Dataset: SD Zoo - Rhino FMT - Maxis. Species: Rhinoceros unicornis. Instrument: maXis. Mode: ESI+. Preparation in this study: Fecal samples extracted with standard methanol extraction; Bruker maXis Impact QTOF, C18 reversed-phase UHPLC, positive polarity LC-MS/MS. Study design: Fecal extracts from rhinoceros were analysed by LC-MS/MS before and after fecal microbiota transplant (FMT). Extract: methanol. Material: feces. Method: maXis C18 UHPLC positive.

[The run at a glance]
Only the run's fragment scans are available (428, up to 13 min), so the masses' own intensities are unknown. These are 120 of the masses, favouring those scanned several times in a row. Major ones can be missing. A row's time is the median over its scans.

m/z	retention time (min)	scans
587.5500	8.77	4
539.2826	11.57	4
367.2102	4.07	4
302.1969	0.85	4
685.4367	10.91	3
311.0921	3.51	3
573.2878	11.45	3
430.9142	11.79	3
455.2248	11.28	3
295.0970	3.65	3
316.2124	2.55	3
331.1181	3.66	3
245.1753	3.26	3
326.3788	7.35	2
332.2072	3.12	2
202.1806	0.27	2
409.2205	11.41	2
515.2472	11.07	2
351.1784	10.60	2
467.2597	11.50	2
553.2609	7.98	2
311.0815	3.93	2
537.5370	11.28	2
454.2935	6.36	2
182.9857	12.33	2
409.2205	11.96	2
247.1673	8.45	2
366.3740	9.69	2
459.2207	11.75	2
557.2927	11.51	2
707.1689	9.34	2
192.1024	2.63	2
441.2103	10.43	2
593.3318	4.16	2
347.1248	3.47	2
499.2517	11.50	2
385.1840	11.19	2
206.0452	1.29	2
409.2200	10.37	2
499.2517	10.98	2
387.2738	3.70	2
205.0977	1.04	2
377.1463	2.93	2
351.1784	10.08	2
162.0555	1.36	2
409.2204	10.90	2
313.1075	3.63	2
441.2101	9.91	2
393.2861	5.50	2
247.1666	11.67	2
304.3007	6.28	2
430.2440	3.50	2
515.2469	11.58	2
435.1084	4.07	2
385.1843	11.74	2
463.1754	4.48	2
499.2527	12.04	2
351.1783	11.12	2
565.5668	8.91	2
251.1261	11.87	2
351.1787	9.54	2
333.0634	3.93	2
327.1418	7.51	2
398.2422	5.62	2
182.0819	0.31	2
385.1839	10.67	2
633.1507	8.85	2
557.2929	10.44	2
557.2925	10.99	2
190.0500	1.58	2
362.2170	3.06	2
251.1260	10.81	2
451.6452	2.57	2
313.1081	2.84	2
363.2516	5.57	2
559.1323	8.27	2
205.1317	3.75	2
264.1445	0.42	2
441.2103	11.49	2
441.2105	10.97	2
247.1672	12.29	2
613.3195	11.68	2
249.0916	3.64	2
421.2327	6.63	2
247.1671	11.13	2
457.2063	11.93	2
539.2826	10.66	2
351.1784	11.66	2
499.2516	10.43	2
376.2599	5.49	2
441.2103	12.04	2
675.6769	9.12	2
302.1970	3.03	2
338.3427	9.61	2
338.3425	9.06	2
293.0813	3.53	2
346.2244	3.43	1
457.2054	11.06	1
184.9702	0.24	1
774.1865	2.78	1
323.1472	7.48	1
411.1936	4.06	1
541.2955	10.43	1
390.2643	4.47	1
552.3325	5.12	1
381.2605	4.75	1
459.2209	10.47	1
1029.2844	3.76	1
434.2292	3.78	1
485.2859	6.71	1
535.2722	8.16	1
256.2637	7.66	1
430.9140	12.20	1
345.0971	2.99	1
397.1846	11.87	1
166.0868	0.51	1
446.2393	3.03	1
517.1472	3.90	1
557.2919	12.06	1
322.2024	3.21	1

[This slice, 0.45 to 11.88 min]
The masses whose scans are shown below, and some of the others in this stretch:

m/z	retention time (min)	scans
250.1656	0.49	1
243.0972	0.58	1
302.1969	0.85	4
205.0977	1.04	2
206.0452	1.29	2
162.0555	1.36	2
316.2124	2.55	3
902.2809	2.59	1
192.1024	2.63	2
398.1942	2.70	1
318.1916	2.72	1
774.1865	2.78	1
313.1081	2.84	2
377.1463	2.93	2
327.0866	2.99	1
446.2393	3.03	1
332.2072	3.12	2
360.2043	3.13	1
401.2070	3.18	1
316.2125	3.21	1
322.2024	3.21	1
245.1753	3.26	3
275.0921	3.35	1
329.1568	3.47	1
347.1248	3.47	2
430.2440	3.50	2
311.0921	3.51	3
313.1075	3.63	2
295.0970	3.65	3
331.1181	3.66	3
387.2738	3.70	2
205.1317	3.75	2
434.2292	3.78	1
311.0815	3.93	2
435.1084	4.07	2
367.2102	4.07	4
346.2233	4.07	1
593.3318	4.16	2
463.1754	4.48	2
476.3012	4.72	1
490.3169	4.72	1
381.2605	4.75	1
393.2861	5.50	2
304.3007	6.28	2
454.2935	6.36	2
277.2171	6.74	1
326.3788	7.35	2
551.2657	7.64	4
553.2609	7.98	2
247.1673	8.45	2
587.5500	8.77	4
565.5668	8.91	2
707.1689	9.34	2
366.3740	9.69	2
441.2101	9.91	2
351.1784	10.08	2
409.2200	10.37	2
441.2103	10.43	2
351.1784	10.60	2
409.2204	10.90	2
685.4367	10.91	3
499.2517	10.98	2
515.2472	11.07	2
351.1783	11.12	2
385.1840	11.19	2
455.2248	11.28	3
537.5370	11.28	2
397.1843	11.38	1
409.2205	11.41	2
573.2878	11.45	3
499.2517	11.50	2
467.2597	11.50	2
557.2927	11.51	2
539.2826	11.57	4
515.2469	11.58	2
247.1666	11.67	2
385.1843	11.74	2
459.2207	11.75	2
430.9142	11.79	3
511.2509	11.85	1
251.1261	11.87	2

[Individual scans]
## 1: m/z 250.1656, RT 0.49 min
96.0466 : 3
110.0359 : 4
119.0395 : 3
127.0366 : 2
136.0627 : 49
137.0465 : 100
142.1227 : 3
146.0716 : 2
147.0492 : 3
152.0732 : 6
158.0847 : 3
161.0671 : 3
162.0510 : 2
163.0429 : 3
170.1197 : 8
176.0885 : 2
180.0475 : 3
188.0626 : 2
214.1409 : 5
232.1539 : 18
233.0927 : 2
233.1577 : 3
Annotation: Tentative composition C11H24NO5+. This scan alone may not settle the call.

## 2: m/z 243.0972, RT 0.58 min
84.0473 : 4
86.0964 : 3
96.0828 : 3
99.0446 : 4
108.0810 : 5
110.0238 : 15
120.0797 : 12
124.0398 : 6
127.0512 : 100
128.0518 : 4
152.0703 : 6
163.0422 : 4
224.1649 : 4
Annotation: Likely formula C10H14N2O5 ([M+H]+, ion C10H15N2O5+). This scan alone may not settle the call.
Candidates for C10H14N2O5 [M+H]+, with the chance of each:
Thymidine, Cc1cn(C2CC(O)C(CO)O2)c(=O)[nH]c1=O, p=0.16
Cc1cn(CC2COC(CO)O2)c(=O)[nH]c1=O, p=0.03
Cc1cn(C2OCC(CO)C2O)c(=O)[nH]c1=O, p=0.03
Cc1cn(C2CC(O)C(O)CO2)c(=O)[nH]c1=O, p=0.03
something else, p=0.75
Assigned peaks:
152.0703 = C8H10NO2+ (C2H5NO3 lost)
127.0512 = C5H7N2O2+
124.0398 = C6H6NO2+
110.0238 = C5H4NO2+
108.0810 = C7H10N+

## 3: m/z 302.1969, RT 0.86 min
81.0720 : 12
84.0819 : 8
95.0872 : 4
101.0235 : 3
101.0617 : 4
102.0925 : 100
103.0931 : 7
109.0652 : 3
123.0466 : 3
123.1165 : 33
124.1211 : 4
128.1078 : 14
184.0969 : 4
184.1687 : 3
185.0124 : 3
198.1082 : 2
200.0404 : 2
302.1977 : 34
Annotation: [M+H]+ of C15H27NO5; best candidate, uncertain: CC1(C)CC(OC(=O)CCC(=O)O)CC(C)(C)N1CCO.
Candidates for C15H27NO5 [M+H]+, with the chance of each:
CC1(C)CC(OC(=O)CCC(=O)O)CC(C)(C)N1CCO, p=0.65
CC1(C)CC(O)CC(C)(C)N1CCOC(=O)CCC(=O)O, p=0.05
CCON1C(C)(C)CC(OC(=O)CCC(=O)O)CC1(C)C, p=0.04
CC(O)N1C(C)(C)CC(OC(=O)CCC(=O)O)CC1(C)C, p=0.03
something else, p=0.23
Assigned peaks:
302.1977 = C15H28NO5+ (precursor)
128.1078 = C7H14NO+
123.1165 = C9H15+
102.0925 = C5H12NO+
84.0819 = C5H10N+

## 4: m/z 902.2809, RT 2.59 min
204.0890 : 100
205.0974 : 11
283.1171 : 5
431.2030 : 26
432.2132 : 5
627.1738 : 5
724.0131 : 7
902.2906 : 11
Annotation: Likely formula C35H48N7O19P ([M+H]+, ion C35H49N7O19P+).
Candidates for C35H48N7O19P [M+H]+, with the chance of each:
Cc1nc2nc(N)[nH]c(=O)c2nc1C(C)Nc1ccc(CC(O)C(O)C(O)COC2OC(COP(=O)(O)OC(CCC(=O)O)C(=O)NC(CCC(=O)O)C(=O)O)C(O)C2O)cc1, p=0.46
something else, p=0.54

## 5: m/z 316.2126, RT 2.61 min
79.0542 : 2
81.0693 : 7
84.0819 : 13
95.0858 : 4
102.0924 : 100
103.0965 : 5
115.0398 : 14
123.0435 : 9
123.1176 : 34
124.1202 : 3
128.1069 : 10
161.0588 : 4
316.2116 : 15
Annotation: Likely formula C16H29NO5 ([M+H]+, ion C16H30NO5+). Class: Fatty Acyls.
Candidates for C16H29NO5 [M+H]+, with the chance of each:
COC(=O)CCC(=O)OCCN1C(C)(C)CC(O)CC1(C)C, p=0.11
CC1(C)CC(OC(=O)CCCC(=O)O)CC(C)(C)N1CCO (in silico), p=0.03
COC(=O)CCC(=O)OC1CC(C)(C)N(CCO)C(C)(C)C1 (in silico), p=0.03
something else, p=0.83
Assigned peaks:
316.2116 = C16H30NO5+ (precursor)
128.1069 = C7H14NO+
123.1176 = C9H15+
115.0398 = C5H7O3+
102.0924 = C5H12NO+
95.0858 = C7H11+
84.0819 = C5H10N+
81.0693 = C6H9+

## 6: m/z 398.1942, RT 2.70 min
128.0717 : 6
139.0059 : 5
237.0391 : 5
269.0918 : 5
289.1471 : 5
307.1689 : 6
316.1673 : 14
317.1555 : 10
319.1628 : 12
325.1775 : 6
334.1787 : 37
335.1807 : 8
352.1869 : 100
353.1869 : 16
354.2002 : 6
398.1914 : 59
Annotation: Neutral losses: CH2O2 + H2O to 334.1787. Small ions: 128.0717 C6H10NO2+. Ranked ion formulas (unconfirmed): C18H28N3O7+ 0.28.

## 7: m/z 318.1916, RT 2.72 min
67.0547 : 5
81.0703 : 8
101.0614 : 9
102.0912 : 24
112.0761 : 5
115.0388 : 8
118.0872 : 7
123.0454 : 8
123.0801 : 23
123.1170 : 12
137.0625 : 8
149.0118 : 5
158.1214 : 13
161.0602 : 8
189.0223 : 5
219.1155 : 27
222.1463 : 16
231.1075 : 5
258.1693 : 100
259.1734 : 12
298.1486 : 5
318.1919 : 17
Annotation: Tentative composition C15H28NO6+.
Assigned peaks:
318.1919 = C15H28NO6+ (precursor)
258.1693 = C13H24NO4+ (C2H4O2 lost)
161.0602 = C10H9O2+
123.1170 = C9H15+
123.0801 = C8H11O+
118.0872 = C5H12NO2+
115.0388 = C5H7O3+
112.0761 = C6H10NO+
102.0912 = C5H12NO+
81.0703 = C6H9+
67.0547 = C5H7+

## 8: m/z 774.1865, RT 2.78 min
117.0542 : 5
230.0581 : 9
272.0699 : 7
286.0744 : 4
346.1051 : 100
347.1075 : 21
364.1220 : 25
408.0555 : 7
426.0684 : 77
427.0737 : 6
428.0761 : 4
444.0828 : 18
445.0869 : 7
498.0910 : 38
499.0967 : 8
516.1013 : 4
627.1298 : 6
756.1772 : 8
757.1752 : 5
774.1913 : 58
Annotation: [M+H]+ of C29H36N5O18P; best candidate, uncertain: CC(OP(=O)(O)OCC(O)C(O)C(O)Cn1c2cc(=O)ccc-2cc2c(O)nc(O)nc21)C(=O)NC(CCC(=O)NC(CCC(=O)O)C(=O)O)C(=O)O.
Candidates for C29H36N5O18P [M+H]+, with the chance of each:
CC(OP(=O)(O)OCC(O)C(O)C(O)Cn1c2cc(=O)ccc-2cc2c(O)nc(O)nc21)C(=O)NC(CCC(=O)NC(CCC(=O)O)C(=O)O)C(=O)O, p=0.56
something else, p=0.44
Assigned peaks:
774.1913 = C29H37N5O18P+ (precursor)
756.1772 = C29H35N5O17P+ (H2O lost)

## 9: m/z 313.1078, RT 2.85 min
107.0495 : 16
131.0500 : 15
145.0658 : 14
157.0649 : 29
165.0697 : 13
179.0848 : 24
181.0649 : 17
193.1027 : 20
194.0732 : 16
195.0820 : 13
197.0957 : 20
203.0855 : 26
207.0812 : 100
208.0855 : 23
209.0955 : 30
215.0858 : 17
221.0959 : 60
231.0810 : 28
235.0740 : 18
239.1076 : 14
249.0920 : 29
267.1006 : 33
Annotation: Likely formula C18H16O5 ([M+H]+, ion C18H17O5+).
Assigned peaks:
249.0920 = C17H13O2+ (CH2O2 + H2O lost)
239.1076 = C16H15O2+ (C2H2O3 lost)
231.0810 = C17H11O+
221.0959 = C16H13O+ (C2H4O4 lost)
215.0858 = C17H11+
207.0812 = C15H11O+
203.0855 = C16H11+
197.0957 = C14H13O+
195.0820 = C14H11O+
194.0732 = C14H10O+•
193.1027 = C15H13+
181.0649 = C13H9O+
165.0697 = C13H9+
157.0649 = C11H9O+
145.0658 = C10H9O+
131.0500 = C9H7O+
107.0495 = C7H7O+

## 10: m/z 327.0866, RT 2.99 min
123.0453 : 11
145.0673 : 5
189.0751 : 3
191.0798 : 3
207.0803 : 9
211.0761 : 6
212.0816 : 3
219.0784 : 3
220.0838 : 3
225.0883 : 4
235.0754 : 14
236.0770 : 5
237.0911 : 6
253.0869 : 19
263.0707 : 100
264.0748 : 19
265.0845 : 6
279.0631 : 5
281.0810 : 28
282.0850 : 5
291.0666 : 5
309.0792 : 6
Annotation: Likely formula C18H14O6 ([M+H]+, ion C18H15O6+).
Assigned peaks:
309.0792 = C18H13O5+ (H2O lost)
291.0666 = C18H11O4+ (2 H2O lost)
281.0810 = C17H13O4+ (CH2O2 lost)
263.0707 = C17H11O3+ (CH2O2 + H2O lost)
253.0869 = C16H13O3+ (C2H2O3 lost)
237.0911 = C16H13O2+ (C2H2O4 lost)
235.0754 = C16H11O2+ (C2H4O4 lost)
211.0761 = C14H11O2+
207.0803 = C15H11O+

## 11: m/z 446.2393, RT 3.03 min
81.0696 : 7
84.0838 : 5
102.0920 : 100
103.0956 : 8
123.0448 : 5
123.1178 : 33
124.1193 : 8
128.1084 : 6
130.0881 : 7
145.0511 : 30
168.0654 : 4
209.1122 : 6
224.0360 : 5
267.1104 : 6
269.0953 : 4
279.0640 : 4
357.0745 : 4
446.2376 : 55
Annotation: Tentative composition C21H36NO9+.
Candidates for C21H35NO9 [M+H]+, with the chance of each:
CC1(C)CC(OC(=O)CCC(=O)OCCOC(=O)CCC(=O)O)CC(C)(C)N1CCO (in silico), p=0.21
something else, p=0.79
Assigned peaks:
446.2376 = C21H36NO9+ (precursor)
267.1104 = C10H19O8+
168.0654 = C8H10NO3+
145.0511 = C6H9O4+
128.1084 = C7H14NO+
123.1178 = C9H15+
102.0920 = C5H12NO+
81.0696 = C6H9+

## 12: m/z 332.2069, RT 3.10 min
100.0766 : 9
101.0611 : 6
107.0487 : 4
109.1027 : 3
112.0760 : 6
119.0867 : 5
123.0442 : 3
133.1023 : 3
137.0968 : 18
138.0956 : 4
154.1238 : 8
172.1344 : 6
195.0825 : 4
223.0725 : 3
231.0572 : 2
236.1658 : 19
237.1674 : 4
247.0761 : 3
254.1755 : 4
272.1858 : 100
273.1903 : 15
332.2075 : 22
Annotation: Likely formula C16H29NO6 ([M+H]+, ion C16H30NO6+).
Assigned peaks:
332.2075 = C16H30NO6+ (precursor)
272.1858 = C14H26NO4+ (C2H4O2 lost)
236.1658 = C14H22NO2+
172.1344 = C9H18NO2+
154.1238 = C9H16NO+
137.0968 = C9H13O+
119.0867 = C9H11+
112.0760 = C6H10NO+
101.0611 = C5H9O2+
100.0766 = C5H10NO+

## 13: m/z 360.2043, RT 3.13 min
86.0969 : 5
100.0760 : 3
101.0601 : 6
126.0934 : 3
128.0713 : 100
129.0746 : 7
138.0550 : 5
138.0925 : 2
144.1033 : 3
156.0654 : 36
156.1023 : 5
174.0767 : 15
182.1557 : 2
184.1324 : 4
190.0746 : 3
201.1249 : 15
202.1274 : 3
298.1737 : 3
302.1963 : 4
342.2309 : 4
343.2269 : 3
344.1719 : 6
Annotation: Likely formula C17H29NO7 ([M+H]+, ion C17H30NO7+).
Assigned peaks:
344.1719 = C16H26NO7+ (CH4 lost)
174.0767 = C7H12NO4+
156.1023 = C8H14NO2+
156.0654 = C7H10NO3+
138.0550 = C7H8NO2+
128.0713 = C6H10NO2+
101.0601 = C5H9O2+
86.0969 = C5H12N+

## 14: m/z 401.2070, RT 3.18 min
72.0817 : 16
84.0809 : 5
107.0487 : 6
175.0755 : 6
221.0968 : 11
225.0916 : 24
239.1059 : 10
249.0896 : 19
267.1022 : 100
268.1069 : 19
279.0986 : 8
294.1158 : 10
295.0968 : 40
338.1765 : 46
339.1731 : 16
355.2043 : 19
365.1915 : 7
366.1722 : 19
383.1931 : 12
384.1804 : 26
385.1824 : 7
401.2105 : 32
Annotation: Tentative composition C22H29N2O5+.
Assigned peaks:
401.2105 = C22H29N2O5+ (precursor)
384.1804 = C22H26NO5+ (NH3 lost)
366.1722 = C22H24NO4+ (H2O + NH3 lost)
355.2043 = C21H27N2O3+ (CH2O2 lost)
339.1731 = C20H23N2O3+ (C2H6O2 lost)
338.1765 = C21H24NO3+ (CH5NO2 lost)
279.0986 = C13H15N2O5+
267.1022 = C17H15O3+
249.0896 = C12H13N2O4+
225.0916 = C15H13O2+
221.0968 = C16H13O+
175.0755 = C11H11O2+
107.0487 = C7H7O+
84.0809 = C5H10N+
72.0817 = C4H10N+

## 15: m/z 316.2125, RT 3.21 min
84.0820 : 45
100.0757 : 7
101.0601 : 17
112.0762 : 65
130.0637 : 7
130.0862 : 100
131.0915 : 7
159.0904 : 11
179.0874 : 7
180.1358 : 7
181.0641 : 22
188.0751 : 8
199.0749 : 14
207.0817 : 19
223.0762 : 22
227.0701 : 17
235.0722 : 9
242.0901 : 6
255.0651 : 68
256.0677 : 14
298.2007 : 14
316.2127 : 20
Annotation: Tentative composition C16H30NO5+.
Assigned peaks:
316.2127 = C16H30NO5+ (precursor)
298.2007 = C16H28NO4+ (H2O lost)
130.0862 = C6H12NO2+
112.0762 = C6H10NO+
101.0601 = C5H9O2+
100.0757 = C5H10NO+
84.0820 = C5H10N+

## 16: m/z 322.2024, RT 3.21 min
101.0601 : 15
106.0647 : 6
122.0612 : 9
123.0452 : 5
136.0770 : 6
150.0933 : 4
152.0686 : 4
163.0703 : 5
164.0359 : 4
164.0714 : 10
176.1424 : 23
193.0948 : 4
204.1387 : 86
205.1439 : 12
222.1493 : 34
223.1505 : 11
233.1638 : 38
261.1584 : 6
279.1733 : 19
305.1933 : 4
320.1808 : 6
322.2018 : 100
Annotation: Tentative composition C18H28NO4+.
Candidates for C18H27NO4 [M+H]+, with the chance of each:
CCCCCCC1=CC(=NOC(=O)CCCOC)C(C)=CC1=O, p=0.12
something else, p=0.88
Assigned peaks:
322.2018 = C18H28NO4+ (precursor)
222.1493 = C13H20NO2+
204.1387 = C13H18NO+
164.0714 = C9H10NO2+
164.0359 = C8H6NO3+
136.0770 = C8H10NO+
122.0612 = C7H8NO+
106.0647 = C7H8N+
101.0601 = C5H9O2+

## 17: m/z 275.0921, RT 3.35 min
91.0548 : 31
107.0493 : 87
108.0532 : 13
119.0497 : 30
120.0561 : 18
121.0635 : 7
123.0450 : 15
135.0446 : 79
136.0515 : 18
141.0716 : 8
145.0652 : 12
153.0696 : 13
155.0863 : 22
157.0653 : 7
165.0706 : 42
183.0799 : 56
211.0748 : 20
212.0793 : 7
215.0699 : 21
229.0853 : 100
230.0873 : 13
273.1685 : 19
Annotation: Likely formula C15H14O5 ([M+H]+, ion C15H15O5+).
Candidates for C15H14O5 [M+H]+, with the chance of each:
O=C(O)C(Cc1ccc(O)cc1)c1cc(O)cc(O)c1 (in silico), p=0.06
3-(2,4-dihydroxyphenyl)-2-(4-hydroxyphenyl)propanoic acid, O=C(O)C(Cc1ccc(O)cc1O)c1ccc(O)cc1, p=0.03
O=C(O)C(Cc1cccc(O)c1)c1cc(O)cc(O)c1 (in silico), p=0.03
something else, p=0.88
Assigned peaks:
215.0699 = C13H11O3+ (C2H4O2 lost)
211.0748 = C14H11O2+ (CH2O2 + H2O lost)
165.0706 = C13H9+
157.0653 = C11H9O+
155.0863 = C12H11+
153.0696 = C12H9+
145.0652 = C10H9O+
141.0716 = C11H9+
136.0515 = C8H8O2+•
135.0446 = C8H7O2+
119.0497 = C8H7O+
107.0493 = C7H7O+
91.0548 = C7H7+

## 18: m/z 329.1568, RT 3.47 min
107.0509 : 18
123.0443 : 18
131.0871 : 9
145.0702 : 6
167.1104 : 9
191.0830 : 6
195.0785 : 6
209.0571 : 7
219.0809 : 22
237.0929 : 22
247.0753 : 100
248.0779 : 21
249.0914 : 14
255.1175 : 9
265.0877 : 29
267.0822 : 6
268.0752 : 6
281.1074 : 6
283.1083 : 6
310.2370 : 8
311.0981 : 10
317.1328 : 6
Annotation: Small ions: 131.0871 C10H11+.

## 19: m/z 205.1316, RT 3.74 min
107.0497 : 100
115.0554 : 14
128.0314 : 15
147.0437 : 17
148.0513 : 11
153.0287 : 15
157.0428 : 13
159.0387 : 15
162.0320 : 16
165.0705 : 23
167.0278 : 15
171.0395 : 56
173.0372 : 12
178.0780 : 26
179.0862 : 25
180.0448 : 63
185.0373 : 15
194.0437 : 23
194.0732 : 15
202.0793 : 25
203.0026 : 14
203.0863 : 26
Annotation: Tentative composition C10H18N2NaO+. Another ion of the same compound would help confirm this. Some main peaks are unassigned, so the spectrum may be mixed.

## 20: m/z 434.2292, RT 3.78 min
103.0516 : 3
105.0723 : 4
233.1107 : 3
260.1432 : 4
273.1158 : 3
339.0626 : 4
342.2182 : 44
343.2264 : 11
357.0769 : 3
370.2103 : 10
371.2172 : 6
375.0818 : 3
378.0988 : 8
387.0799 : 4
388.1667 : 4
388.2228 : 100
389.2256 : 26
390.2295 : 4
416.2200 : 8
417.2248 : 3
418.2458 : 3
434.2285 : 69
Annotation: Tentative composition C22H32N3O6+. This scan alone may not settle the call.
Assigned peaks:
434.2285 = C22H32N3O6+ (precursor)
416.2200 = C22H30N3O5+ (H2O lost)
388.2228 = C21H30N3O4+ (CH2O2 lost)
370.2103 = C18H30N2O6+•
342.2182 = C20H28N3O2+ (C2H4O4 lost)

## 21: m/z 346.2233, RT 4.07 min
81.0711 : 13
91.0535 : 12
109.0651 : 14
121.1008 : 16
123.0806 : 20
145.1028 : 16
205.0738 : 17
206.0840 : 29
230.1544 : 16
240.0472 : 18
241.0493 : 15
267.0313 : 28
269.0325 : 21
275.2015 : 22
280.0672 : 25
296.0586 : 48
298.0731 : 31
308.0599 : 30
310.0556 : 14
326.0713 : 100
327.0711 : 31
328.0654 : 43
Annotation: Small ions: 145.1028 C11H13+, 81.0711 C6H9+.

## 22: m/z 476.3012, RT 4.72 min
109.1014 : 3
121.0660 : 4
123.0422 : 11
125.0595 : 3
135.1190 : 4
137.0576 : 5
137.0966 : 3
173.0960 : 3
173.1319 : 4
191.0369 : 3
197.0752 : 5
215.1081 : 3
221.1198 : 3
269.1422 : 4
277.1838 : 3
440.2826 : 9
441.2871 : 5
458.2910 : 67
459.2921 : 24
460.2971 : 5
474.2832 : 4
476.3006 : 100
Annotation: Likely formula C27H41NO6 ([M+H]+, ion C27H42NO6+).
Assigned peaks:
476.3006 = C27H42NO6+ (precursor)
458.2910 = C27H40NO5+ (H2O lost)
440.2826 = C27H38NO4+ (2 H2O lost)
221.1198 = C13H17O3+
215.1081 = C14H15O2+
173.0960 = C12H13O+
137.0966 = C9H13O+
125.0595 = C7H9O2+
121.0660 = C8H9O+
109.1014 = C8H13+

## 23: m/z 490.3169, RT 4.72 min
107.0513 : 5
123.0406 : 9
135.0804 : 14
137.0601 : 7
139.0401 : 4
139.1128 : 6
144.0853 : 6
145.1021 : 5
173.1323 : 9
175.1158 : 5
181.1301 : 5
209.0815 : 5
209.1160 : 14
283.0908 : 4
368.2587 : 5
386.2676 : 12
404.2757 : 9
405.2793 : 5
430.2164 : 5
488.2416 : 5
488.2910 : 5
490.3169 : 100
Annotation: Tentative composition C28H44NO6+. This scan alone may not settle the call.

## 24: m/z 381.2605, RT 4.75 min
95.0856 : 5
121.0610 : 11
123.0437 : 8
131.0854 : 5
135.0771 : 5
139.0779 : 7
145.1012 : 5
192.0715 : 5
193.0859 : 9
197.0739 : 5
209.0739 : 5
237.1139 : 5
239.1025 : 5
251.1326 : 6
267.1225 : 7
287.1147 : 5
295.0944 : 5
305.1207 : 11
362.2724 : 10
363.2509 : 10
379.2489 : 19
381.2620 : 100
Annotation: Neutral losses: H2O to 363.2509. Small ions: 95.0856 C7H11+.

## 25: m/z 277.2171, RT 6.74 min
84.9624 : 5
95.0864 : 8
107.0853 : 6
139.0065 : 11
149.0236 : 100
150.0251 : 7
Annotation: Tentative composition C18H29O2+. This spectrum alone may not be enough to confirm it. Some main peaks are unassigned, so the spectrum may be mixed.

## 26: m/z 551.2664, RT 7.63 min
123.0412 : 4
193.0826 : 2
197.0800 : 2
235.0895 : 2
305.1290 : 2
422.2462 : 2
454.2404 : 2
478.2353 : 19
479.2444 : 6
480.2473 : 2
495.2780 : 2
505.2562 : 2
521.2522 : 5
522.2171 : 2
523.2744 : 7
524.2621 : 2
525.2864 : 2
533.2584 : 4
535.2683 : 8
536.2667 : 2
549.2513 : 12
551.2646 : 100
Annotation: Tentative composition C33H35N4O4+. This scan alone may not settle the call.
Assigned peaks:
551.2646 = C33H35N4O4+ (precursor)
533.2584 = C33H33N4O3+ (H2O lost)
523.2744 = C32H35N4O3+ (CO lost)
495.2780 = C31H35N4O2+ (C2O2 lost)
479.2444 = C30H31N4O2+ (C3H4O2 lost)
478.2353 = C30H30N4O2+•
454.2404 = C30H32NO3+ (C3H3N3O lost)
305.1290 = C19H17N2O2+
197.0800 = C8H11N3O3+•

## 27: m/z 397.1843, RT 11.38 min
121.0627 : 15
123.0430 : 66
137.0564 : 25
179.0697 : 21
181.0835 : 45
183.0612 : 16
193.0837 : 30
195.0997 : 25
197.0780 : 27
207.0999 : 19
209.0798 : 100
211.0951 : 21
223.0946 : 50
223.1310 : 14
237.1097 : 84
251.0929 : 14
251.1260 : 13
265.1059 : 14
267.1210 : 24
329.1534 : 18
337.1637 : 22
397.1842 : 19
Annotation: Neutral losses: C2H4O2 to 337.1637, C6H10O4 to 251.1260.

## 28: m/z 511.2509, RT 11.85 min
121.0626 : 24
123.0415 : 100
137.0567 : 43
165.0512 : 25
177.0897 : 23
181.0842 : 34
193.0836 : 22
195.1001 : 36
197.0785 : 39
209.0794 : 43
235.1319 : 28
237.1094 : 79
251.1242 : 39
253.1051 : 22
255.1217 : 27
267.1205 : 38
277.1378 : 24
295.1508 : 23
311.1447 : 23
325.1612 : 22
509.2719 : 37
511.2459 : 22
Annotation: Tentative composition C22H35N6O8+. This spectrum alone may not be enough to confirm it.
Candidates for C22H34N6O8 [M+H]+, with the chance of each:
CC(NC(=O)C1CCCN1C(=O)CNC(=O)C1CC(O)CN1C(=O)C1CCCN1C(=O)CN)C(=O)O, p=0.45
something else, p=0.55
Assigned peaks:
251.1242 = C9H19N2O6+
235.1319 = C10H15N6O+
195.1001 = C7H11N6O+
181.0842 = C6H9N6O+
177.0897 = C7H9N6+
165.0512 = C4H9N2O5+

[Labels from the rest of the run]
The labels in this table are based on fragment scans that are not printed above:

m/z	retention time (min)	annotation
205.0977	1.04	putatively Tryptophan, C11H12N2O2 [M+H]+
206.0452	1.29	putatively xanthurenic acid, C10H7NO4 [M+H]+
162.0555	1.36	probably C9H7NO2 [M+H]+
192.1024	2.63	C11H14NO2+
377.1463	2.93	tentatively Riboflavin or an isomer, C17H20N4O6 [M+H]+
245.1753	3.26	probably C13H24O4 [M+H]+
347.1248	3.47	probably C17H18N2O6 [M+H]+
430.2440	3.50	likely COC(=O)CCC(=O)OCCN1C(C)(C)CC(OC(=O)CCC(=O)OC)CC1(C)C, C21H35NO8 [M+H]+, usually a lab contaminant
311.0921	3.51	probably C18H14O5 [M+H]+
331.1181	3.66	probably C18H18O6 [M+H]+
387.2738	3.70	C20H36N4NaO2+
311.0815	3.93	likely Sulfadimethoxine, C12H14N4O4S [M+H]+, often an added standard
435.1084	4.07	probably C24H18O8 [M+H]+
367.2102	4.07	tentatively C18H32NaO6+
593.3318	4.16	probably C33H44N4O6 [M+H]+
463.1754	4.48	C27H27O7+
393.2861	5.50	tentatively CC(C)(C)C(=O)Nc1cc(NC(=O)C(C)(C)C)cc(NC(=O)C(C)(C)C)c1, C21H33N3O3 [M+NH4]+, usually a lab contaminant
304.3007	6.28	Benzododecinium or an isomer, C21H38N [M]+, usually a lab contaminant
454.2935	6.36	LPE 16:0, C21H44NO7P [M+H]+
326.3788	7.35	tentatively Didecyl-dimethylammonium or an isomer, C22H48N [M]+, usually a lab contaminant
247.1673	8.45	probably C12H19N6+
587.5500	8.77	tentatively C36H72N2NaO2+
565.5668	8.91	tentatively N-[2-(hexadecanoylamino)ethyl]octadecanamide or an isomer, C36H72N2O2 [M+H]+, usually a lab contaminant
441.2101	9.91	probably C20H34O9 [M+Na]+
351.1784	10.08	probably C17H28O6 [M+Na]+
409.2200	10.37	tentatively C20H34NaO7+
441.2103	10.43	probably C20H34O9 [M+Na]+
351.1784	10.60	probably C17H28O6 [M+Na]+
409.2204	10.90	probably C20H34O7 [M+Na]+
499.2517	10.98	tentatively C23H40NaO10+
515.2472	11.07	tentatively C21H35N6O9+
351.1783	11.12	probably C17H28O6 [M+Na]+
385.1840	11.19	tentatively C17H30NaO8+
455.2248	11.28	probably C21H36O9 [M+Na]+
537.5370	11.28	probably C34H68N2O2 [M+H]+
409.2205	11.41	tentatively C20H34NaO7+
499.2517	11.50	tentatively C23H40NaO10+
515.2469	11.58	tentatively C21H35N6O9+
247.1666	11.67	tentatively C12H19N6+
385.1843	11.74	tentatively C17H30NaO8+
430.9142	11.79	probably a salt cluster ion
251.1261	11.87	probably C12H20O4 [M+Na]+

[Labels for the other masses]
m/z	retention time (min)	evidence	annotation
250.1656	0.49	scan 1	tentatively C11H24NO5+
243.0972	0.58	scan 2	probably C10H14N2O5 [M+H]+
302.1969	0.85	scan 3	tentatively CC1(C)CC(OC(=O)CCC(=O)O)CC(C)(C)N1CCO, C15H27NO5 [M+H]+, usually a lab contaminant
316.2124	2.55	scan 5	probably C16H29NO5 [M+H]+
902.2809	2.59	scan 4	probably C35H48N7O19P [M+H]+
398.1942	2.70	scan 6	unlabelled
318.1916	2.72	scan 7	tentatively C15H28NO6+
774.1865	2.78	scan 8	tentatively CC(OP(=O)(O)OCC(O)C(O)C(O)Cn1c2cc(=O)ccc-2cc2c(O)nc(O)nc21)C(=O)NC(CCC(=O)NC(CCC(=O)O)C(=O)O)C(=O)O, C29H36N5O18P [M+H]+
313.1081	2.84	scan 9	probably C18H16O5 [M+H]+
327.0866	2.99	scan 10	probably C18H14O6 [M+H]+
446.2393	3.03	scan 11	tentatively C21H36NO9+
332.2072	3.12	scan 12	probably C16H29NO6 [M+H]+
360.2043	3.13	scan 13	probably C17H29NO7 [M+H]+
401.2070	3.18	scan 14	tentatively C22H29N2O5+
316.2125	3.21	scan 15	tentatively C16H30NO5+
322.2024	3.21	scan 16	tentatively C18H28NO4+
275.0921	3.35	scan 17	probably C15H14O5 [M+H]+
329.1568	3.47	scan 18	unlabelled
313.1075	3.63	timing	probably [M+H-H2O]+ of the molecule that gives 331.1181 (C18H18O6)
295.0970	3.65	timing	probably [M+H-2H2O]+ of the molecule that gives 331.1181 (C18H18O6)
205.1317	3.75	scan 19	tentatively C10H18N2NaO+ (the spectrum may be mixed)
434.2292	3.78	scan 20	tentatively C22H32N3O6+
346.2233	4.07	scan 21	unlabelled
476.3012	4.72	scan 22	probably C27H41NO6 [M+H]+
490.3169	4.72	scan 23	tentatively C28H44NO6+
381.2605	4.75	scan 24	unlabelled
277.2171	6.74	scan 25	tentatively C18H29O2+ (the spectrum may be mixed)
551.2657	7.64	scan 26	tentatively C33H35N4O4+
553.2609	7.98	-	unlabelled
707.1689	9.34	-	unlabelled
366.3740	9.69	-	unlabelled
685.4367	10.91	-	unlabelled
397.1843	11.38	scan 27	unlabelled
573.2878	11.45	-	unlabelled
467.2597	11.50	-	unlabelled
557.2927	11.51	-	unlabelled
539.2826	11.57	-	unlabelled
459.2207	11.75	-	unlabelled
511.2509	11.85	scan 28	tentatively C22H35N6O8+

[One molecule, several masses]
- At 3.66 min, 3 masses probably come from one molecule, C18H18O6: 331.1181 [M+H]+, 313.1075 [M+H-H2O]+ and 295.0970 [M+H-2H2O]+.